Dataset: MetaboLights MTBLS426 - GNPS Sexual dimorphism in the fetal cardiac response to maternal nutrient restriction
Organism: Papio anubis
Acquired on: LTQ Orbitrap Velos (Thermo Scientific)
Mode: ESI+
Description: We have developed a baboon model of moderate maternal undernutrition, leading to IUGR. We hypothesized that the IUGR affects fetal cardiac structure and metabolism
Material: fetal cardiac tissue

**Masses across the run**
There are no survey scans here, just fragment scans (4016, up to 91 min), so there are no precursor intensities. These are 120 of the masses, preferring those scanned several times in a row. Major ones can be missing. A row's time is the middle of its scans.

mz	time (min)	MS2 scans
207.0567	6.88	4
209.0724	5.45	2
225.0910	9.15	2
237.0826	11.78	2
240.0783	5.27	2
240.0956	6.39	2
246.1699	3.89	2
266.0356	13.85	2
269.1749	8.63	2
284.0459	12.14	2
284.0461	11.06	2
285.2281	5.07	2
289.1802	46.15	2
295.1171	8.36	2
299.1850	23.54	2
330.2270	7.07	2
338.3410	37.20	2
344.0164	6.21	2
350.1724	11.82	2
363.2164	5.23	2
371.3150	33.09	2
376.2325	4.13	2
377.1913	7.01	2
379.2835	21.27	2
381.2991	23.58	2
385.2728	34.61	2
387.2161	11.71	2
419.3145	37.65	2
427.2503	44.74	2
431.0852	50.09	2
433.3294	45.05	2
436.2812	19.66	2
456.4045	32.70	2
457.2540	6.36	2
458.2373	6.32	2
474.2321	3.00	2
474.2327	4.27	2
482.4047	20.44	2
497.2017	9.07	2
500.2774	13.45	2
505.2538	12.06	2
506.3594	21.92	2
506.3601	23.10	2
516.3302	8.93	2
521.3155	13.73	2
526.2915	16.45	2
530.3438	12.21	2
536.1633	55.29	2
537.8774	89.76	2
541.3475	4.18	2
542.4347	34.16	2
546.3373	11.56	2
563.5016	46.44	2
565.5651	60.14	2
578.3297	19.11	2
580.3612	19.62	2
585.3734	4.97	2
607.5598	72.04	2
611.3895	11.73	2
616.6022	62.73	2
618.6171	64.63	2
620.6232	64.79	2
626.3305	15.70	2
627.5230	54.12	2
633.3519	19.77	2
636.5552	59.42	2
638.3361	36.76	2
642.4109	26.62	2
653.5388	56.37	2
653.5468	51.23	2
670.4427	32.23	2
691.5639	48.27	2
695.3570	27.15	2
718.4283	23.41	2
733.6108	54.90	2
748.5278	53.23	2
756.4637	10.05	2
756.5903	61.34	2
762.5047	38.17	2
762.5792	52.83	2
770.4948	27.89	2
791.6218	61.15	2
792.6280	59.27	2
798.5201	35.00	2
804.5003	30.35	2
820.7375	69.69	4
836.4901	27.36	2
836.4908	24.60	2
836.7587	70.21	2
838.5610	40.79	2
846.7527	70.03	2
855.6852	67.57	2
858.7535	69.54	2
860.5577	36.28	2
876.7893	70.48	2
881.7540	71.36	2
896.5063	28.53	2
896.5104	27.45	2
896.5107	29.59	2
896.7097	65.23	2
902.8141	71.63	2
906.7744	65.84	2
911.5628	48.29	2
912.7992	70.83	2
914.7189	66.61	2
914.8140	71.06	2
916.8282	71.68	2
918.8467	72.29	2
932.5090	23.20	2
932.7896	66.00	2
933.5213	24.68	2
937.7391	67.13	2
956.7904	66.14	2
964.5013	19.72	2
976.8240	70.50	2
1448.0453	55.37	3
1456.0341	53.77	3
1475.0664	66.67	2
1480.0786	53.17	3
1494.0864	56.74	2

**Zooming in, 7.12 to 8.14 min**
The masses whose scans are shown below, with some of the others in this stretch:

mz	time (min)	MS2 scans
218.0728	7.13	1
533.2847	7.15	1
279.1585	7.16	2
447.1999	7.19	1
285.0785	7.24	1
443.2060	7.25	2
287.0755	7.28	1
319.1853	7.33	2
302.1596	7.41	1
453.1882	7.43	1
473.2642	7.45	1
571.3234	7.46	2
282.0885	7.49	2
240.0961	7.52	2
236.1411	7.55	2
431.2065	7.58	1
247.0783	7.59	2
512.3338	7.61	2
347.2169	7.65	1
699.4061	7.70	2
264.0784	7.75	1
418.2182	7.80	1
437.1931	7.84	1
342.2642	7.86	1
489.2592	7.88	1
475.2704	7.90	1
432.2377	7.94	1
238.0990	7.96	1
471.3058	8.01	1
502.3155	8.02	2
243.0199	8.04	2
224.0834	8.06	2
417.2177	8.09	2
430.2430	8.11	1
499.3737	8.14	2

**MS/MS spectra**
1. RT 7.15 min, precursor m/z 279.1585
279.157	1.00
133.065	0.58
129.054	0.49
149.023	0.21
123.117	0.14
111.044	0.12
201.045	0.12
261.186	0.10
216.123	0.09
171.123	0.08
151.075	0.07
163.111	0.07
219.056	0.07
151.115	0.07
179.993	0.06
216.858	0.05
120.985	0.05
Ion C16H23O4+, likely [M+H]+ of C16H22O4; structure open.
Fragment ions: m/z 111.044 C6H7O2+ | m/z 123.117 C9H15+ | m/z 129.054 C6H9O3+ | m/z 133.065 C9H9O+ | m/z 149.023 C8H5O3+ | m/z 151.075 C9H11O2+ | m/z 163.111 C11H15O+ | m/z 279.157 C16H23O4+ (precursor)
Chance of each structure for C16H22O4 [M+H]+: Dibutyl phthalate, CCCCOC(=O)c1ccccc1C(=O)OCCCC, p=0.22 | Diisobutyl phthalate, CC(C)COC(=O)c1ccccc1C(=O)OCC(C)C, p=0.06 | something else, p=0.72

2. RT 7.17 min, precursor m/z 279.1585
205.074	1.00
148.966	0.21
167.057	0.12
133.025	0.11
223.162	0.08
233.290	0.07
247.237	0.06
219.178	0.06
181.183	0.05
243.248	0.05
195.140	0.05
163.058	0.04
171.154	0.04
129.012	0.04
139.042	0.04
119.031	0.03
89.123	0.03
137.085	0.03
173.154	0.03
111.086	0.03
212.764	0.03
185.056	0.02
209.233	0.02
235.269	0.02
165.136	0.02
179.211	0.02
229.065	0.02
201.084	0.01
The ion is C16H23O4+. This scan alone may not settle the call. Some main peaks are unassigned, so the spectrum may be mixed.

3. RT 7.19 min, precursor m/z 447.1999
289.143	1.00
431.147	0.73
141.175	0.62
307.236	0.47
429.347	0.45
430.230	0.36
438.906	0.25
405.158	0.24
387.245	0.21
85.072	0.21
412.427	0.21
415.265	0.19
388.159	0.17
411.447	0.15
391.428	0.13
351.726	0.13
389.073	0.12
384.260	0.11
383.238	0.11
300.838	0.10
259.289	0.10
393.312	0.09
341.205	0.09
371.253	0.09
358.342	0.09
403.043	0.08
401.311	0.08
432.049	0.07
Tentative composition C24H31O8+. Some main peaks are unassigned, so the spectrum may be mixed.

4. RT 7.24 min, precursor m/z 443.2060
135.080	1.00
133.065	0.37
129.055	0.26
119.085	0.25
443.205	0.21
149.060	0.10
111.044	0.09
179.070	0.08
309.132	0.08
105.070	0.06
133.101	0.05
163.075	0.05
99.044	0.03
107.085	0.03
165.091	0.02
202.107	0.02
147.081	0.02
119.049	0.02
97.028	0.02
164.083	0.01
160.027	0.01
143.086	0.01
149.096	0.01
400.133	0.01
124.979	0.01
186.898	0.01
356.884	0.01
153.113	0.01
Tentative composition C25H31O7+.
Fragment ions: m/z 105.070 C8H9+ | m/z 111.044 C6H7O2+ | m/z 119.085 C9H11+ | m/z 129.055 C6H9O3+ | m/z 133.065 C9H9O+ | m/z 133.101 C10H13+ | m/z 135.080 C9H11O+ | m/z 149.060 C9H9O2+ | m/z 163.075 C10H11O2+ | m/z 179.070 C10H11O3+ | m/z 309.132 C16H21O6+ | m/z 443.205 C25H31O7+ (precursor)

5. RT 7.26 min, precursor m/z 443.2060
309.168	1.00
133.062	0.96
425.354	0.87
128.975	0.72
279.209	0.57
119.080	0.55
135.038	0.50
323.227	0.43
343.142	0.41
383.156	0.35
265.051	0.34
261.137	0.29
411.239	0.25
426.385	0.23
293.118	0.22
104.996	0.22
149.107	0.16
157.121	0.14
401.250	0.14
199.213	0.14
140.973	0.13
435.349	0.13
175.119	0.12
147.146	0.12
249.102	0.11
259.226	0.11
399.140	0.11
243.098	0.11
Tentative composition C25H31O7+. This scan alone may not settle the call. Some main peaks are unassigned, so the spectrum may be mixed.

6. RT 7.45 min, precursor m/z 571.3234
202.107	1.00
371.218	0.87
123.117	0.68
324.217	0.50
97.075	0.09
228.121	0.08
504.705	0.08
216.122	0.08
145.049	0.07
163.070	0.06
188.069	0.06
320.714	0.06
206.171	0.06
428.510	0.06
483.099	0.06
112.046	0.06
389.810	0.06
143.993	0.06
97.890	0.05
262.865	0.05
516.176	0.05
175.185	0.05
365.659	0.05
Fragments with one fitting formula: 123.117 C9H15+, 97.075 C5H9N2+.

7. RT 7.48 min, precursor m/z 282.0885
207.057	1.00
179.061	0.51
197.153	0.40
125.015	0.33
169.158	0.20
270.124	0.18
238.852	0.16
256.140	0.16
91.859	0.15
Tentative composition C14H17ClNO3+.
Fragment ions: m/z 125.015 C7H6Cl+ | m/z 179.061 C11H12Cl+ | m/z 207.057 C12H12ClO+

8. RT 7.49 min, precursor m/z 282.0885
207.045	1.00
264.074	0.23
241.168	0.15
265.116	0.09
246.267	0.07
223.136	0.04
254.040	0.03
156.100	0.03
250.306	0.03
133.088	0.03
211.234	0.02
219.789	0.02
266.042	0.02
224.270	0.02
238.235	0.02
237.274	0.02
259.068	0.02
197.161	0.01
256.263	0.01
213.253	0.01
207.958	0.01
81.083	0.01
Tentative composition C14H17ClNO3+. This scan alone may not settle the call.
Fragment ions: m/z 207.045 C11H10ClNO+•

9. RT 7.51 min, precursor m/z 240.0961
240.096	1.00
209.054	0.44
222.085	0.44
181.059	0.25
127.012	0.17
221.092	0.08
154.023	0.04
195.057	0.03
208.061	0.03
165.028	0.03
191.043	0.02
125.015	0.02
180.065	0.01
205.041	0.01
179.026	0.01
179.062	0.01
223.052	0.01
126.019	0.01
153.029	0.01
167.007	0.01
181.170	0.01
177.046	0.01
Losses from the precursor: H2O to 222.085, CH5N to 209.054.

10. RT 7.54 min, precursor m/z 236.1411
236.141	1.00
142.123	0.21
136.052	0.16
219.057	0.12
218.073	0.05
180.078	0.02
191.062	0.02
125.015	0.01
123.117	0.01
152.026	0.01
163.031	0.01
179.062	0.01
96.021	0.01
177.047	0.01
Losses from the precursor: C4H8 to 180.078. Fragments with one fitting formula: 123.117 C9H15+.

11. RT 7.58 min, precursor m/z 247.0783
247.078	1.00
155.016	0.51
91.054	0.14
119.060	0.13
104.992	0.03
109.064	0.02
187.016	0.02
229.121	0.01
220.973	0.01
Likely 1-methyl-4-(4-methylphenyl)sulfonylbenzene, Cc1ccc(S(=O)(=O)c2ccc(C)cc2)cc1 (C14H14O2S, [M+H]+). Class: Benzene and substituted derivatives.
Fragment ions: m/z 91.054 C7H7+ | m/z 109.064 C7H9O+ | m/z 155.016 C7H7O2S+ | m/z 247.078 C14H15O2S+ (precursor)
Chance of each structure for C14H14O2S [M+H]+: 1-methyl-4-(4-methylphenyl)sulfonylbenzene, Cc1ccc(S(=O)(=O)c2ccc(C)cc2)cc1, p=0.75 | something else, p=0.25

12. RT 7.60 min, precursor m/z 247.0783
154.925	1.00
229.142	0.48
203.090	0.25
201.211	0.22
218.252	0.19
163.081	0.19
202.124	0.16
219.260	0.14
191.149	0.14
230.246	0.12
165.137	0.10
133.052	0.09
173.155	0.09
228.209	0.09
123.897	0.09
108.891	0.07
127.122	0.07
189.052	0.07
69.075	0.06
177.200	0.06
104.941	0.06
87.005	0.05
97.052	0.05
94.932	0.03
The ion is C14H15O2S+. This scan alone may not settle the call. Some main peaks are unassigned, so the spectrum may be mixed.

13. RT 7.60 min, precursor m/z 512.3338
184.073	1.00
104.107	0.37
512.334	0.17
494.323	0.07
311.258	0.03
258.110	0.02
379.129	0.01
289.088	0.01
A weak lead: LPC 16:0;O, C24H50NO8P, [M+H]+.
Fragment ions: m/z 104.107 C5H14NO+ | m/z 184.073 C5H15NO4P+ | m/z 494.323 C24H49NO7P+ | m/z 512.334 C24H51NO8P+ (precursor)

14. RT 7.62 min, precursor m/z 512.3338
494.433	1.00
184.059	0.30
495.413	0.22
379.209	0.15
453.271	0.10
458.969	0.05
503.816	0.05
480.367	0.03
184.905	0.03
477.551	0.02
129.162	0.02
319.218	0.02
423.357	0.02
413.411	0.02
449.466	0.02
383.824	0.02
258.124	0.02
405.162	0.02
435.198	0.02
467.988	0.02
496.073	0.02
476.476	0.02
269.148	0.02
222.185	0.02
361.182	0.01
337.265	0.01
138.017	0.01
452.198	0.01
The ion is C24H51NO8P+. This scan alone may not settle the call. Some main peaks are unassigned, so the spectrum may be mixed.

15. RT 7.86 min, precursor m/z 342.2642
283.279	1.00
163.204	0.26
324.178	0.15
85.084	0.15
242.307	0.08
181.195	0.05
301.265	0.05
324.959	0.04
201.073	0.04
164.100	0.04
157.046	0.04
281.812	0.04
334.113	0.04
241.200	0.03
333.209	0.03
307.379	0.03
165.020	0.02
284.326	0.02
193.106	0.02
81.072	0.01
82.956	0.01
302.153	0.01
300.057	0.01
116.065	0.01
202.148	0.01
Tentative composition C19H36NO4+. This scan alone may not settle the call. Some main peaks are unassigned, so the spectrum may be mixed.

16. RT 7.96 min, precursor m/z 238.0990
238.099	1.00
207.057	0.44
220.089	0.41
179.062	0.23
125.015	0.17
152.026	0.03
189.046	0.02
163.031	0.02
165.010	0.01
[M+H]+ of Ketamine (C13H16ClNO); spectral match. CNC1(c2ccccc2Cl)CCCCC1=O. (Benzene and substituted derivatives).
Fragment ions: m/z 125.015 C7H6Cl+ chlorobenzyl | m/z 152.026 C8H7ClN+ | m/z 163.031 C10H8Cl+ | m/z 179.062 C11H12Cl+ | m/z 189.046 C12H10Cl+ | m/z 207.057 C12H12ClO+ | m/z 220.089 C13H15ClN+ | m/z 238.099 C13H17ClNO+ (precursor)

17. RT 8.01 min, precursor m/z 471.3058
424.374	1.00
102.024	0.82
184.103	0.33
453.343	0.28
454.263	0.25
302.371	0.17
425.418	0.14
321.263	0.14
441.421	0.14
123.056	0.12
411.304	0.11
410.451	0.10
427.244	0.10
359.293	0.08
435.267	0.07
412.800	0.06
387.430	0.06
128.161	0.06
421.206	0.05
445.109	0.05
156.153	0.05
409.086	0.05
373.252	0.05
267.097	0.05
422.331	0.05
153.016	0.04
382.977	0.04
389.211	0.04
Tentative composition C24H43N2O7+. This scan alone may not settle the call. Some main peaks are unassigned, so the spectrum may be mixed.

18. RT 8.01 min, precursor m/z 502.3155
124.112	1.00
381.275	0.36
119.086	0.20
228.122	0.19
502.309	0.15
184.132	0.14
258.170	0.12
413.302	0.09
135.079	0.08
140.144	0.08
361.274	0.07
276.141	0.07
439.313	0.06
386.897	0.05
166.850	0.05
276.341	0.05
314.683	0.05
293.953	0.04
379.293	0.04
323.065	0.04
Fragments with one fitting formula: 140.144 C9H18N+, 124.112 C8H14N+, 119.086 C9H11+.

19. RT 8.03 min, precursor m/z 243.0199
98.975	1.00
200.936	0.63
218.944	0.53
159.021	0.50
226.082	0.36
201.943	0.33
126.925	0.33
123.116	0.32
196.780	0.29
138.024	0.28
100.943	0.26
Likely inorganic or metal-containing ion.

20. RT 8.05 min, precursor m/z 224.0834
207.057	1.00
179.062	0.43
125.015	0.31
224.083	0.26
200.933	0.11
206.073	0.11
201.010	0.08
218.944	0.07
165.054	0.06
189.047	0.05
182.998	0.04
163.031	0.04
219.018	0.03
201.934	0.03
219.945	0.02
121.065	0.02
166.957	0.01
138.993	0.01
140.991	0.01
Norketamine, NC1(c2ccccc2Cl)CCCCC1=O or a close isomer (C12H14ClNO, [M+H]+). Class: Benzene and substituted derivatives.
Fragment ions: m/z 125.015 C7H6Cl+ | m/z 179.062 C11H12Cl+ | m/z 189.047 C12H10Cl+ | m/z 206.073 C12H13ClN+ | m/z 207.057 C12H12ClO+ | m/z 224.083 C12H15ClNO+ (precursor)
Chance of each structure for C12H14ClNO [M+H]+: Norketamine, NC1(c2ccccc2Cl)CCCCC1=O, p=0.49 | something else, p=0.51

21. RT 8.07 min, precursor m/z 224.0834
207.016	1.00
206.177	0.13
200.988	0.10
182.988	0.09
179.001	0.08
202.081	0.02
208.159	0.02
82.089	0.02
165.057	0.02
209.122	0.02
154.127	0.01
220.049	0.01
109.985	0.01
The ion is C12H15ClNO+. This scan alone may not settle the call. Some main peaks are unassigned, so the spectrum may be mixed.

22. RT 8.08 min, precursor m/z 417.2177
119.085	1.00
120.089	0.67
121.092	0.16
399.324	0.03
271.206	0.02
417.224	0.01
Fragments with one fitting formula: 119.085 C9H11+. Formula candidates: C26H29N2O3+ 0.08.

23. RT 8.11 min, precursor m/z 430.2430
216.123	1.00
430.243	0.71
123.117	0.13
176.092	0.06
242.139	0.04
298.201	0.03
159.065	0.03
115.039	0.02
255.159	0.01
[M+H]+ of C21H35NO8; best candidate, uncertain: COC(=O)CCC(=O)OCCN1C(C)(C)CC(OC(=O)CCC(=O)OC)CC1(C)C.
Fragment ions: m/z 123.117 C9H15+ | m/z 176.092 C7H14NO4+ | m/z 216.123 C10H18NO4+ | m/z 242.139 C12H20NO4+ | m/z 430.243 C21H36NO8+ (precursor)
Chance of each structure for C21H35NO8 [M+H]+: COC(=O)CCC(=O)OCCN1C(C)(C)CC(OC(=O)CCC(=O)OC)CC1(C)C, p=0.69 | CC1(C)CC(OC(=O)CCCC(=O)O)CC(C)(C)N1CCOC(=O)CCCC(=O)O (in silico), p=0.03 | something else, p=0.28

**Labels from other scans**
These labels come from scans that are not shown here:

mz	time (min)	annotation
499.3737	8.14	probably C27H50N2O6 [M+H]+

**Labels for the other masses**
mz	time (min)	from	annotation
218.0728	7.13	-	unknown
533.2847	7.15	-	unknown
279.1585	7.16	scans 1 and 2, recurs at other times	probably C16H22O4 [M+H]+ (perhaps background, or a peak's tail)
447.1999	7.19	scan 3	tentatively C24H31O8+ (the spectrum may be mixed)
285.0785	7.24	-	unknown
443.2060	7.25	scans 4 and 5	tentatively C25H31O7+
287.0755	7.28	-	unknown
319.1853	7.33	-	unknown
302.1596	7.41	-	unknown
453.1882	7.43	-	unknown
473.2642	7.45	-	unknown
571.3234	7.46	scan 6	unknown
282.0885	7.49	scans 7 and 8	tentatively C14H17ClNO3+
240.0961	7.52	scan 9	unknown
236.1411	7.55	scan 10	unknown
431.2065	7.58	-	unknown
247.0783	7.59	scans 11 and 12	likely 1-methyl-4-(4-methylphenyl)sulfonylbenzene, C14H14O2S [M+H]+, usually a lab contaminant
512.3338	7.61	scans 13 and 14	tentatively LPC 16:0;O, C24H50NO8P [M+H]+
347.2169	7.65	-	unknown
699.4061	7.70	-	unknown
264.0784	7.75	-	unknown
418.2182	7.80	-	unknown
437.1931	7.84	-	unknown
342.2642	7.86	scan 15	tentatively C19H36NO4+ (the spectrum may be mixed)
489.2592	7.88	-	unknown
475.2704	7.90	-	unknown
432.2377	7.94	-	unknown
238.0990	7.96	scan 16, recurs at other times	putatively Ketamine, C13H16ClNO [M+H]+ (perhaps background, or a peak's tail)
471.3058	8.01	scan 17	tentatively C24H43N2O7+ (the spectrum may be mixed)
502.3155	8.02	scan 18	unknown
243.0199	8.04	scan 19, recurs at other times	probably an inorganic or metal-containing ion (perhaps background, or a peak's tail)
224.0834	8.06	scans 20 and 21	Norketamine or an isomer, C12H14ClNO [M+H]+
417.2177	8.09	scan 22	unknown
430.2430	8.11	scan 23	tentatively COC(=O)CCC(=O)OCCN1C(C)(C)CC(OC(=O)CCC(=O)OC)CC1(C)C, C21H35NO8 [M+H]+, usually a lab contaminant